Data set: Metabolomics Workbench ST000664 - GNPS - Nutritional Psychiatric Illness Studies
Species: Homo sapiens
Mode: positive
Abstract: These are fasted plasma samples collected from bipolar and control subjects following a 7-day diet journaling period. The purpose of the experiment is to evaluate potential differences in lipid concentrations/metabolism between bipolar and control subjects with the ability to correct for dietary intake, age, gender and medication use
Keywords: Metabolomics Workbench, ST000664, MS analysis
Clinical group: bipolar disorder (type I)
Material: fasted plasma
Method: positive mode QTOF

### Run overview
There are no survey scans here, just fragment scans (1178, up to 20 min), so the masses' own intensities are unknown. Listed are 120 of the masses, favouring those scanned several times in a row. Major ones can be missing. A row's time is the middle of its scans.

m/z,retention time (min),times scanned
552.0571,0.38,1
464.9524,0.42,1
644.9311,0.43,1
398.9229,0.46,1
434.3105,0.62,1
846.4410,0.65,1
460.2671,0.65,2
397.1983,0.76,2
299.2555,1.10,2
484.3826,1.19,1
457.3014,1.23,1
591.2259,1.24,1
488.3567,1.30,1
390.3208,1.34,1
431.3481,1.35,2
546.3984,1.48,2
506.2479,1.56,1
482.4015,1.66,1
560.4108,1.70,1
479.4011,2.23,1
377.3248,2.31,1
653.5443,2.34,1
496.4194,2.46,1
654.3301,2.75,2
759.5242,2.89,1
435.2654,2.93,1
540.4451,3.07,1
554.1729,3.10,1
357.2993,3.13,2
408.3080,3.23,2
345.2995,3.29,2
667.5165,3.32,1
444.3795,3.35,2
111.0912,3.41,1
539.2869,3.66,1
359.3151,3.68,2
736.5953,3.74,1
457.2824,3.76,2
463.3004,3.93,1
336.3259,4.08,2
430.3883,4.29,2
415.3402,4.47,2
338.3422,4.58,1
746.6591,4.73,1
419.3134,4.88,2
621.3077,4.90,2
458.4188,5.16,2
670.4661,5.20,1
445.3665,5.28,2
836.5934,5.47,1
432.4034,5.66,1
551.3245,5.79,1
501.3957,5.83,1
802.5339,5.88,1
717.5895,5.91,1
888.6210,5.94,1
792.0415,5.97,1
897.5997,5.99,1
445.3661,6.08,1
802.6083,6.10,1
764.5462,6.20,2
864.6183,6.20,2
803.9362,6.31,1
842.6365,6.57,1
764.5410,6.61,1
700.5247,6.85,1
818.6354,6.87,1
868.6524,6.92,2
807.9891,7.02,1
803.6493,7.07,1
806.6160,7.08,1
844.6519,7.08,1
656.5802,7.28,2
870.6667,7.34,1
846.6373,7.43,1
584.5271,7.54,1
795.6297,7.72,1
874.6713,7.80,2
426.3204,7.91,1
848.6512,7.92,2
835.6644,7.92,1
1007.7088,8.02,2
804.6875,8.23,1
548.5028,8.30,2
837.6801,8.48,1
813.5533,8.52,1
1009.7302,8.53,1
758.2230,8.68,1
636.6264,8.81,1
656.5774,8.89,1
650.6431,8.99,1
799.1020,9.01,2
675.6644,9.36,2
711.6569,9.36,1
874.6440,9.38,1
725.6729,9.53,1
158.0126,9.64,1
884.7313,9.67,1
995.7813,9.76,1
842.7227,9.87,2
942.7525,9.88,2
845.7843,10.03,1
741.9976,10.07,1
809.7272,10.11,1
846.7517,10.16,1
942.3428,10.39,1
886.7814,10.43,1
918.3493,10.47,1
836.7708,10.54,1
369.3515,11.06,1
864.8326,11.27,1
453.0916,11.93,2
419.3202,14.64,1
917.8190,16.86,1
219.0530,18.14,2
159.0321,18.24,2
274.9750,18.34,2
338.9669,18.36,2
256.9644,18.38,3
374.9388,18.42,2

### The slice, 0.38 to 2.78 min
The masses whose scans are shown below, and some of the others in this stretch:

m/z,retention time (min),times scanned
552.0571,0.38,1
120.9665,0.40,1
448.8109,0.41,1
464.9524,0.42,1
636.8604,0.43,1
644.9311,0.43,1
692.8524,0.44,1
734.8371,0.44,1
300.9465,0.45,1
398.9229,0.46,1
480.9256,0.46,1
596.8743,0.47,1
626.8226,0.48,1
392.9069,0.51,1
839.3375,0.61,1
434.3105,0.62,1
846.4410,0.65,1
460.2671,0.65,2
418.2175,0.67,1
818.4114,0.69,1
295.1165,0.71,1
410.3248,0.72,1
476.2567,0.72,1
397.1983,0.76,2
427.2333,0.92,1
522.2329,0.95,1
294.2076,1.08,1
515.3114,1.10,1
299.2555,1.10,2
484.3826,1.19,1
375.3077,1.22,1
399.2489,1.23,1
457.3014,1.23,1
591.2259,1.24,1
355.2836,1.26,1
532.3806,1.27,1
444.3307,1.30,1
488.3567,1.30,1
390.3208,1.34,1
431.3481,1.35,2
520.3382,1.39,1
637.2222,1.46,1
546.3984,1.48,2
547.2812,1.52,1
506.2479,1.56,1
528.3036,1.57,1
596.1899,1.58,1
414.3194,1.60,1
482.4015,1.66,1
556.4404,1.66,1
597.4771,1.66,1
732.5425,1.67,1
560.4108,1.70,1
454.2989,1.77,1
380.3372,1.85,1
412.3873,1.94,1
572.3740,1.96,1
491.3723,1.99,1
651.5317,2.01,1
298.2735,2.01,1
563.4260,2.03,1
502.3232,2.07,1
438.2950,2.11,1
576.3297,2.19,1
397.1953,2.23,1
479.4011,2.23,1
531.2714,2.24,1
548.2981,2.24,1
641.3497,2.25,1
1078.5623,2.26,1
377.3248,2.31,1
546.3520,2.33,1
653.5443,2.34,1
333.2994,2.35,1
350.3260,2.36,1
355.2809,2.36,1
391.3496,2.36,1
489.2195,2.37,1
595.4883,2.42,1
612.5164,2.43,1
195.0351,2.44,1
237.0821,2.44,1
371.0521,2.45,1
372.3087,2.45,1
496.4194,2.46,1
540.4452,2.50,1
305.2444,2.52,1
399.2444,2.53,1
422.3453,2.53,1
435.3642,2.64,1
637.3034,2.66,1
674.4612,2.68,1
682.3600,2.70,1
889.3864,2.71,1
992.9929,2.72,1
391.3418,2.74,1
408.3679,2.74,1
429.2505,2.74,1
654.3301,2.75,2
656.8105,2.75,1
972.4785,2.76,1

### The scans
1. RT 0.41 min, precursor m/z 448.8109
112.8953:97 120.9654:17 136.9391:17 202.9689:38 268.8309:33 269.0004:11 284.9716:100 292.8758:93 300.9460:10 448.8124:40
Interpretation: Likely inorganic or metal-containing ion.

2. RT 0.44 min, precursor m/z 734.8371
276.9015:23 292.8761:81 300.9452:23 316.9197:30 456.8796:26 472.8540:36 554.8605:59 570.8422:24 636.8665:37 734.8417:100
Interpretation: Candidate ion formulas, none certain: C19H10BrCl2N2O20+, score 0.12.

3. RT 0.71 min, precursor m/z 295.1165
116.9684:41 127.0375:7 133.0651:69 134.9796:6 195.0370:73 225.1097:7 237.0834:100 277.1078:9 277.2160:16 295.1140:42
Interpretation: Precursor loses C6H10O5 to 133.0651.

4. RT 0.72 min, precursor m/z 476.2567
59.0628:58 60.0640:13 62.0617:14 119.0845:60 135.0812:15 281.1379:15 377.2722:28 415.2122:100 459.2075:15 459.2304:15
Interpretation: Precursor loses NH3 to 459.2304. Small ions: 135.0812 C9H11O+.

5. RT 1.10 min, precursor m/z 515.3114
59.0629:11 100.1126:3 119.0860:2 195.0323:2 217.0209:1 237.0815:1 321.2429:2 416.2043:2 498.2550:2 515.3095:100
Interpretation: Small ions: 119.0860 C9H11+, 100.1126 C6H14N+.

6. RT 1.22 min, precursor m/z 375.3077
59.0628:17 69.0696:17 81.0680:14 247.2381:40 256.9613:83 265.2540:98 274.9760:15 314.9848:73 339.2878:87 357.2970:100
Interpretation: Ion formula probably C21H43O5+. This ion alone may not settle the call.

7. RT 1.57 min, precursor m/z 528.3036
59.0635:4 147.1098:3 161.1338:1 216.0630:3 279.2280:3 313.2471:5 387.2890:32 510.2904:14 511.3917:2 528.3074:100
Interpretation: Probably LPE 22:5, C27H46NO7P, as [M+H]+. A better scan would help confirm this.
Peak formulas, by exact mass: 528.3074 C27H47NO7P+ precursor | 387.2890 C25H39O3+ | 216.0630 C5H15NO6P+

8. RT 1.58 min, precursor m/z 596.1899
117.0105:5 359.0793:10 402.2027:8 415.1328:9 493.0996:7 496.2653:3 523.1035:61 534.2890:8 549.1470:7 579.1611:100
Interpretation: Candidate ion formulas, none certain: C26H31FN3O12+, score 0.22.

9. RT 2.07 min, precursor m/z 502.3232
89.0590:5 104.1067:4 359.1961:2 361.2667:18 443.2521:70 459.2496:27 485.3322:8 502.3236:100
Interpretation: Probably LPC O-16:1, C24H50NO6P, as [M+Na]+.
Peak formulas, by exact mass: 502.3236 C24H50NNaO6P+ precursor | 443.2521 C21H41NaO6P+ (loss of C3H9N) | 104.1067 C5H14NO+

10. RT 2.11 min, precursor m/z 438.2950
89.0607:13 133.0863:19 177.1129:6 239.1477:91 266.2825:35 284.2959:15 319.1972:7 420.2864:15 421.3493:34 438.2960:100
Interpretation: Ion formula probably C21H45NO6P+.

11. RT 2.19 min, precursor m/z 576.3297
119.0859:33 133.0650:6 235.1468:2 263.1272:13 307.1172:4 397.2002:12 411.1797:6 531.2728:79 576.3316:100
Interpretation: Precursor loses C2H7N to 531.2728. Small ions: 119.0859 C9H11+. Candidate ion formulas, none certain: C28H51NO9P+, score 0.33; C35H46NO6+, score 0.19.

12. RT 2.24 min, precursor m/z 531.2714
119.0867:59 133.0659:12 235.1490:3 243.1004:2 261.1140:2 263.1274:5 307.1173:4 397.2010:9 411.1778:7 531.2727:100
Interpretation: Ion formula probably C33H39O6+. This ion alone may not settle the call.

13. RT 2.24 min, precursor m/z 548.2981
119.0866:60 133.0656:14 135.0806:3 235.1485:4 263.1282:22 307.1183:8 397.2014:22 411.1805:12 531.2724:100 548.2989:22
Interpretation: C33H42NO6+; most likely C33H38O6 as [M+NH4]+. No structure assigned.
Peak formulas, by exact mass: 548.2989 C33H42NO6+ precursor | 531.2724 C33H39O6+ (loss of NH3) | 411.1805 C24H27O6+ | 397.2014 C24H29O5+ | 307.1183 C16H19O6+ | 263.1282 C15H19O4+ | 235.1485 C18H19+ | 133.0656 C9H9O+ | 119.0866 C9H11+

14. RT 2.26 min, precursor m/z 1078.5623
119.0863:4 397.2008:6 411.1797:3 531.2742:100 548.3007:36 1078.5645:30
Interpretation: Elutes with scan 13, and together they fit one molecule, C33H38O6, as [M+NH4]+ there and [2M+NH4]+ here. So this ion is probably C66H80NO12+.

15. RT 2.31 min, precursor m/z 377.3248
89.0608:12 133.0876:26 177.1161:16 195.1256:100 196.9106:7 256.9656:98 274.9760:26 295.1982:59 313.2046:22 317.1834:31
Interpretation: Ion formula C21H45O5+; adduct and structure open. This ion alone may not settle the call.

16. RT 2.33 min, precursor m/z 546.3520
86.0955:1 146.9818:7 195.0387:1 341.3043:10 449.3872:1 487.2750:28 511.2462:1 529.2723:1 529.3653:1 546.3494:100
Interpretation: Ion formula probably C26H54NNaO7P+. This ion alone may not settle the call.

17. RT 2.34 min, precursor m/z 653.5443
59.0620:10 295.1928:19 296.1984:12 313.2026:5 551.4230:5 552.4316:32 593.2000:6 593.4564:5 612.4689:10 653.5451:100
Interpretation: Ion formula probably C38H73N2O6+. This ion alone may not settle the call.

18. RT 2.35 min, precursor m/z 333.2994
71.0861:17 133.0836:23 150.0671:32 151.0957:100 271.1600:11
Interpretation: [M+H]+ of C19H40O4; a weak lead is 2-[2-(2-tridecoxyethoxy)ethoxy]ethanol, CCCCCCCCCCCCCOCCOCCOCCO or something close to it. Class: Organooxygen compounds.
Peak formulas, by exact mass: 151.0957 C6H15O4+ | 71.0861 C5H11+

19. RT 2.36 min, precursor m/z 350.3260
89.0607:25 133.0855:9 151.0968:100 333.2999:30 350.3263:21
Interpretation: Appears at about the same time as scan 18, and together they fit one molecule, C19H40O4, as [M+H]+ there and [M+NH4]+ here. [M+NH4]+ of C19H40O4; a weak lead is 2-[2-(2-tridecoxyethoxy)ethoxy]ethanol, CCCCCCCCCCCCCOCCOCCOCCO or something close to it. Class: Organooxygen compounds.
Peak formulas, by exact mass: 350.3263 C19H44NO4+ precursor | 333.2999 C19H41O4+ (loss of NH3) | 151.0968 C6H15O4+

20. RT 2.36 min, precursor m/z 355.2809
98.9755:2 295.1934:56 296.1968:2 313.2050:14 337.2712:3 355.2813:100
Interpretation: Comes out with scan 18, and together they fit one molecule, C19H40O4, as [M+H]+ there and [M+Na]+ here. That would make the ion C19H40NaO4+.

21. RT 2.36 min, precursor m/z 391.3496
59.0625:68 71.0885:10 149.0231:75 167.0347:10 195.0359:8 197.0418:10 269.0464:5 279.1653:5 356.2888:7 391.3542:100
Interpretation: Ion formula probably C21H47N2O4+. This ion alone may not settle the call.

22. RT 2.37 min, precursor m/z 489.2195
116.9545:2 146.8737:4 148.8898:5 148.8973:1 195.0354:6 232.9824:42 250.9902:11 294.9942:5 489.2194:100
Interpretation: Candidate ion formulas, none certain: C21H39NaO9P+, score 0.09.

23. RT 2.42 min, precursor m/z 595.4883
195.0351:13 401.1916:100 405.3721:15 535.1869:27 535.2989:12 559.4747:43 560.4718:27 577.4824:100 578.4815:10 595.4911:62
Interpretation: C36H67O6+; most likely C36H66O6 as [M+H]+. No structure assigned.

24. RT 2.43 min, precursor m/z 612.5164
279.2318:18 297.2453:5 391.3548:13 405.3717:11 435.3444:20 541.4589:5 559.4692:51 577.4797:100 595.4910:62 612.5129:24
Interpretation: Appears at about the same time as scan 23, and the two masses fit one molecule, C36H66O6, as [M+H]+ there and [M+NH4]+ here. So this ion is probably C36H70NO6+.
Peak formulas, by exact mass: 612.5129 C36H70NO6+ precursor | 595.4910 C36H67O6+ (loss of NH3) | 577.4797 C36H65O5+ (loss of H2O + NH3) | 559.4692 C36H63O4+ (loss of 2 H2O + NH3) | 541.4589 C36H61O3+ | 405.3717 C27H49O2+ | 391.3548 C26H47O2+ | 279.2318 C18H31O2+

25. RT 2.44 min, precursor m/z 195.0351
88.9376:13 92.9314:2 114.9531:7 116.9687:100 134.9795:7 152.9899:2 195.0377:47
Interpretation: Likely inorganic or metal-containing ion.

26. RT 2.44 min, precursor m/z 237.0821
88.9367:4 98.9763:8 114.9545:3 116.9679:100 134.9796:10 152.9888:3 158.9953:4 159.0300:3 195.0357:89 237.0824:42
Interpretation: Likely inorganic or metal-containing ion.

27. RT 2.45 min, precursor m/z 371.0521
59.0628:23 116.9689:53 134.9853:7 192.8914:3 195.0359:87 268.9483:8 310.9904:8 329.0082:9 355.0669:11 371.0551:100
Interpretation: Likely metal adduct ion.

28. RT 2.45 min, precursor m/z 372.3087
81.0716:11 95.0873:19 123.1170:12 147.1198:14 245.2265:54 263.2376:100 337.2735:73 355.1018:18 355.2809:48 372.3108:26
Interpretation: Ion formula probably C19H43NNaO4+. This ion alone may not settle the call.
Peak formulas, by exact mass: 372.3108 C19H43NNaO4+ precursor | 355.2809 C19H40NaO4+ (loss of NH3) | 263.2376 C18H31O+ | 245.2265 C18H29+ | 123.1170 C9H15+

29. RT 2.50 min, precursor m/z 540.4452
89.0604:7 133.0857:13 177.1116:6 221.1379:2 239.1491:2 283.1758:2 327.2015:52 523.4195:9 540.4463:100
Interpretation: C28H62NO8+; most likely C28H58O8 as [M+NH4]+. No structure assigned.
Possible structures for C28H58O8 [M+NH4]+ (probability): CCCCCCCCCCCCCCOCCOCCOCCOCCOCCOCCOCCO 0.26 | CCCCCCCCCCCCC(C)OCCOCCOCCOCCOCCOCCOCCO (in silico) 0.06 | none of these 0.68
Peak formulas, by exact mass: 540.4463 C28H62NO8+ precursor | 523.4195 C28H59O8+ (loss of NH3) | 327.2015 C14H31O8+ | 283.1758 C12H27O7+

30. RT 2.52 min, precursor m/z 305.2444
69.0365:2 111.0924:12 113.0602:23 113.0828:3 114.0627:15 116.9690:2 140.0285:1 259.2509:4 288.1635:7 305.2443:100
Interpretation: Ion formula probably C18H34NaO2+. This ion alone may not settle the call.

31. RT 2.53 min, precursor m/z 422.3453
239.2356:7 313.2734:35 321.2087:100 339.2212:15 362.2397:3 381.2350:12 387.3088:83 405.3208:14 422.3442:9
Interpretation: Ion formula C22H48NO6+; adduct and structure open. Class: Glycerolipids.
Peak formulas, by exact mass: 422.3442 C22H48NO6+ precursor | 405.3208 C22H45O6+ (loss of NH3) | 387.3088 C22H43O5+ (loss of H2O + NH3) | 313.2734 C19H37O3+

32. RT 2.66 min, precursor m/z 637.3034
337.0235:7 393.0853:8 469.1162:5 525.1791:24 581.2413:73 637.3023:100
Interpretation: Ion formula probably C33H51O8P2+. This ion alone may not settle the call.
Peak formulas, by exact mass: 637.3023 C33H51O8P2+ precursor | 581.2413 C29H43O8P2+ (loss of C4H8) | 525.1791 C25H35O8P2+ | 469.1162 C21H27O8P2+ | 393.0853 C15H23O8P2+ | 337.0235 C11H15O8P2+

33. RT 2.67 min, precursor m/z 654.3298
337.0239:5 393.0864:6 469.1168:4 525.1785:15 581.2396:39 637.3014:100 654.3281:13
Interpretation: Tentatively CC(C)(C)c1ccc(OP2(=O)OCC3(CO2)COP(=O)(Oc2ccc(C(C)(C)C)cc2C(C)(C)C)OC3)c(C(C)(C)C)c1 (C33H50O8P2, [M+NH4]+).
Possible structures for C33H50O8P2 [M+NH4]+ (probability): CC(C)(C)c1ccc(OP2(=O)OCC3(CO2)COP(=O)(Oc2ccc(C(C)(C)C)cc2C(C)(C)C)OC3)c(C(C)(C)C)c1 0.63 | none of these 0.37
Peak formulas, by exact mass: 654.3281 C33H54NO8P2+ precursor | 637.3014 C33H51O8P2+ (loss of NH3) | 581.2396 C29H43O8P2+ (loss of C4H11N) | 525.1785 C25H35O8P2+ | 393.0864 C15H23O8P2+ | 337.0239 C11H15O8P2+

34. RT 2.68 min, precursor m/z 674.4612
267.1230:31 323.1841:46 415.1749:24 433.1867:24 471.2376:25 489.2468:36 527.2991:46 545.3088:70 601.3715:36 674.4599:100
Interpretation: Likely CC(C)(C)c1cc(CCC(=O)OCC(CO)(CO)COC(=O)CCc2cc(C(C)(C)C)c(O)c(C(C)(C)C)c2)cc(C(C)(C)C)c1O (C39H60O8, [M+NH4]+). Class: Benzene and substituted derivatives.
Possible structures for C39H60O8 [M+NH4]+ (probability): CC(C)(C)c1cc(CCC(=O)OCC(CO)(CO)COC(=O)CCc2cc(C(C)(C)C)c(O)c(C(C)(C)C)c2)cc(C(C)(C)C)c1O 0.71 | none of these 0.29
Peak formulas, by exact mass: 674.4599 C39H64NO8+ precursor | 601.3715 C35H53O8+ (loss of C4H11N) | 545.3088 C31H45O8+ | 489.2468 C27H37O8+ | 433.1867 C23H29O8+ | 323.1841 C18H27O5+ | 267.1230 C14H19O5+

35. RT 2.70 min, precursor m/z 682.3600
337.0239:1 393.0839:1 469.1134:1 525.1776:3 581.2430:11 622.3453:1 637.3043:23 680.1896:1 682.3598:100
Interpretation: Precursor loses C2H7N to 637.3043. Candidate ion formulas, none certain: C35H56NO10S+, score 0.19.

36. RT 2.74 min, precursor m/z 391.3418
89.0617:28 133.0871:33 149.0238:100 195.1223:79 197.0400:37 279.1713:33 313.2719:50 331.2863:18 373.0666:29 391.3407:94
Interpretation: Ion formula C22H47O5+; adduct and structure open. A better scan would help confirm this.

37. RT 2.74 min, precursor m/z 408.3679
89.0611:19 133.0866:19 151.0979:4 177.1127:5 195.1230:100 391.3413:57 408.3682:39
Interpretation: [M+NH4]+ of C22H46O5; a weak lead is 2-[2-[2-(2-tetradecoxyethoxy)ethoxy]ethoxy]ethanol, CCCCCCCCCCCCCCOCCOCCOCCOCCO or something close to it. Class: Organooxygen compounds.
Peak formulas, by exact mass: 408.3682 C22H50NO5+ precursor | 391.3413 C22H47O5+ (loss of NH3) | 195.1230 C8H19O5+

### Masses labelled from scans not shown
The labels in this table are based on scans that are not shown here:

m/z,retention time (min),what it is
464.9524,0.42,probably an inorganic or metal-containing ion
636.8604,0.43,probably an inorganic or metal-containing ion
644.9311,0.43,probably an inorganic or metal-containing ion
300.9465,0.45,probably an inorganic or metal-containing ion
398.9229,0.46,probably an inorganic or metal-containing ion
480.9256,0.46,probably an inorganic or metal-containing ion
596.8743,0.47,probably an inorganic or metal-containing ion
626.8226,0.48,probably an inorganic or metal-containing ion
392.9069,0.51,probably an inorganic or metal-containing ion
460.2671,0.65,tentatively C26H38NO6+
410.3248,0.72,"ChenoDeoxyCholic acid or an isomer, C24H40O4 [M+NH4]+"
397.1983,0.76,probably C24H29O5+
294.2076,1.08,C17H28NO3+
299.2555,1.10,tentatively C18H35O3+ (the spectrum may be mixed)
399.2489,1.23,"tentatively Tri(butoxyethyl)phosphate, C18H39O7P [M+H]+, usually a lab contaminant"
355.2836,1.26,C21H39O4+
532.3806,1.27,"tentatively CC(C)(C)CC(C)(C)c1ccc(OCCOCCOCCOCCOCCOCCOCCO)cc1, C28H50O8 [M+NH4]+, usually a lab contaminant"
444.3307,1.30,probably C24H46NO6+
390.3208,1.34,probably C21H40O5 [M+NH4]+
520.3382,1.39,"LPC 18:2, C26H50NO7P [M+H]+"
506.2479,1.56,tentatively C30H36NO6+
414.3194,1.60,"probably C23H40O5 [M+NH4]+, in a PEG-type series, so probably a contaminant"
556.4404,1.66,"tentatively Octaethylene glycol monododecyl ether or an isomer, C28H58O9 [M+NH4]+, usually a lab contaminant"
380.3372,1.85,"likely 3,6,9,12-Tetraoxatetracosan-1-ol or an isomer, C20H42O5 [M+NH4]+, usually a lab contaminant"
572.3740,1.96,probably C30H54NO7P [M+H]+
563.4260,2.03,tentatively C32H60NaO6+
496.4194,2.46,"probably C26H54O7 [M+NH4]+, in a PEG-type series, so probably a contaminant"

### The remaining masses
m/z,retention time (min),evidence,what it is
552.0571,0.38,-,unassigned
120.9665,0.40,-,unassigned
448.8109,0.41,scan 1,probably an inorganic or metal-containing ion
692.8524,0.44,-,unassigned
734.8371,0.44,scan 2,unassigned
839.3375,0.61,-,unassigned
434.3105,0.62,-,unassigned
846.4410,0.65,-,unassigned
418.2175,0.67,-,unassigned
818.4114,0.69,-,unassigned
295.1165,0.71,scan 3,unassigned
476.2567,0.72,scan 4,unassigned
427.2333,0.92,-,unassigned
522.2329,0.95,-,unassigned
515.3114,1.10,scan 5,unassigned
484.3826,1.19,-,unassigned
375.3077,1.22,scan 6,tentatively C21H43O5+
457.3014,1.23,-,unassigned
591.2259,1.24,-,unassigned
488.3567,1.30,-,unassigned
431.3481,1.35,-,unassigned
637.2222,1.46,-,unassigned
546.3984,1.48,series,"likely a PEG-type polymer or detergent, one of a series with steps of C2H4O"
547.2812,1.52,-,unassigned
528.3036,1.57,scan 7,"likely LPE 22:5, C27H46NO7P [M+H]+"
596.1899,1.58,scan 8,unassigned
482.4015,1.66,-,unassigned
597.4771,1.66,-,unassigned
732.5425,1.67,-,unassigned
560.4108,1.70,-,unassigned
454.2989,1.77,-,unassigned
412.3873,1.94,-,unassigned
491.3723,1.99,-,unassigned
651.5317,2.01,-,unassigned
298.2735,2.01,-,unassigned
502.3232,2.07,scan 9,"likely LPC O-16:1, C24H50NO6P [M+Na]+"
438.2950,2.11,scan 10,tentatively C21H45NO6P+
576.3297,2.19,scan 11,unassigned
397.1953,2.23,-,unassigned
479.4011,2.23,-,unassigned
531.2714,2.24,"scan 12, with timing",probably [M+H]+ of the molecule that gives 548.2981 (C33H38O6)
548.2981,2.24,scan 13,probably C33H38O6 [M+NH4]+
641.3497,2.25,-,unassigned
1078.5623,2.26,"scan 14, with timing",probably [2M+NH4]+ of the molecule that gives 548.2981 (C33H38O6)
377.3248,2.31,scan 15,probably C21H45O5+
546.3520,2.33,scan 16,tentatively C26H54NNaO7P+
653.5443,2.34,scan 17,tentatively C38H73N2O6+
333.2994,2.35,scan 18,"tentatively 2-[2-(2-tridecoxyethoxy)ethoxy]ethanol or an isomer, C19H40O4 [M+H]+, usually a lab contaminant"
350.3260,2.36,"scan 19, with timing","probably [M+NH4]+ of the molecule that gives 333.2994 (tentatively 2-[2-(2-tridecoxyethoxy)ethoxy]ethanol or an isomer), usually a lab contaminant"
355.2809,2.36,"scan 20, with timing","probably [M+Na]+ of the molecule that gives 333.2994 (tentatively 2-[2-(2-tridecoxyethoxy)ethoxy]ethanol or an isomer), usually a lab contaminant"
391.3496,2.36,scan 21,tentatively C21H47N2O4+
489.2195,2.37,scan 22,unassigned
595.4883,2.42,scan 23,probably C36H66O6 [M+H]+
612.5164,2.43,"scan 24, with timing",probably [M+NH4]+ of the molecule that gives 595.4883 (C36H66O6)
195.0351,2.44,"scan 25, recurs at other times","probably an inorganic or metal-containing ion (perhaps background, or a peak's tail)"
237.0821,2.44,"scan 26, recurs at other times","probably an inorganic or metal-containing ion (perhaps background, or a peak's tail)"
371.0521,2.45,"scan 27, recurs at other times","probably a metal adduct ion (perhaps background, or a peak's tail)"
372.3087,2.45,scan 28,tentatively C19H43NNaO4+
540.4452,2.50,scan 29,"probably C28H58O8 [M+NH4]+, in a PEG-type series, so probably a contaminant"
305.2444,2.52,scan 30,tentatively C18H34NaO2+
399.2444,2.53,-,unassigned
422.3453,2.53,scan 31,C22H48NO6+
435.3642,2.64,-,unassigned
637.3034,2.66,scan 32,tentatively C33H51O8P2+
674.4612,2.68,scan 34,"likely CC(C)(C)c1cc(CCC(=O)OCC(CO)(CO)COC(=O)CCc2cc(C(C)(C)C)c(O)c(C(C)(C)C)c2)cc(C(C)(C)C)c1O, C39H60O8 [M+NH4]+, usually a lab contaminant"
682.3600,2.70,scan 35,unassigned
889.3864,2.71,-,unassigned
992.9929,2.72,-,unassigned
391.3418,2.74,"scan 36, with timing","probably [M+H]+ of the molecule that gives 408.3679 (C22H46O5), usually a lab contaminant"
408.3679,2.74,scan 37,"tentatively 2-[2-[2-(2-tetradecoxyethoxy)ethoxy]ethoxy]ethanol or an isomer, C22H46O5 [M+NH4]+, usually a lab contaminant"
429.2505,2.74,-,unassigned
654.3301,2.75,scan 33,"tentatively CC(C)(C)c1ccc(OP2(=O)OCC3(CO2)COP(=O)(Oc2ccc(C(C)(C)C)cc2C(C)(C)C)OC3)c(C(C)(C)C)c1, C33H50O8P2 [M+NH4]+, usually a lab contaminant"
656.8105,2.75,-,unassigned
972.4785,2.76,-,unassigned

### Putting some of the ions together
- At 2.24 min, 3 masses probably come from one molecule, C33H38O6: 548.2981 [M+NH4]+, 531.2714 [M+H]+ and 1078.5623 [2M+NH4]+.
- At 2.35 min, 3 masses probably come from one molecule, tentatively 2-[2-(2-tridecoxyethoxy)ethoxy]ethanol or an isomer (C19H40O4), usually a lab contaminant: 333.2994 [M+H]+, 355.2809 [M+Na]+ and 350.3260 [M+NH4]+.
- At 2.42 min, 2 masses probably come from one molecule, C36H66O6: 595.4883 [M+H]+ and 612.5164 [M+NH4]+.
- At 2.74 min, 2 masses probably come from one molecule, tentatively 2-[2-[2-(2-tetradecoxyethoxy)ethoxy]ethoxy]ethanol or an isomer (C22H46O5), usually a lab contaminant: 408.3679 [M+NH4]+ and 391.3418 [M+H]+.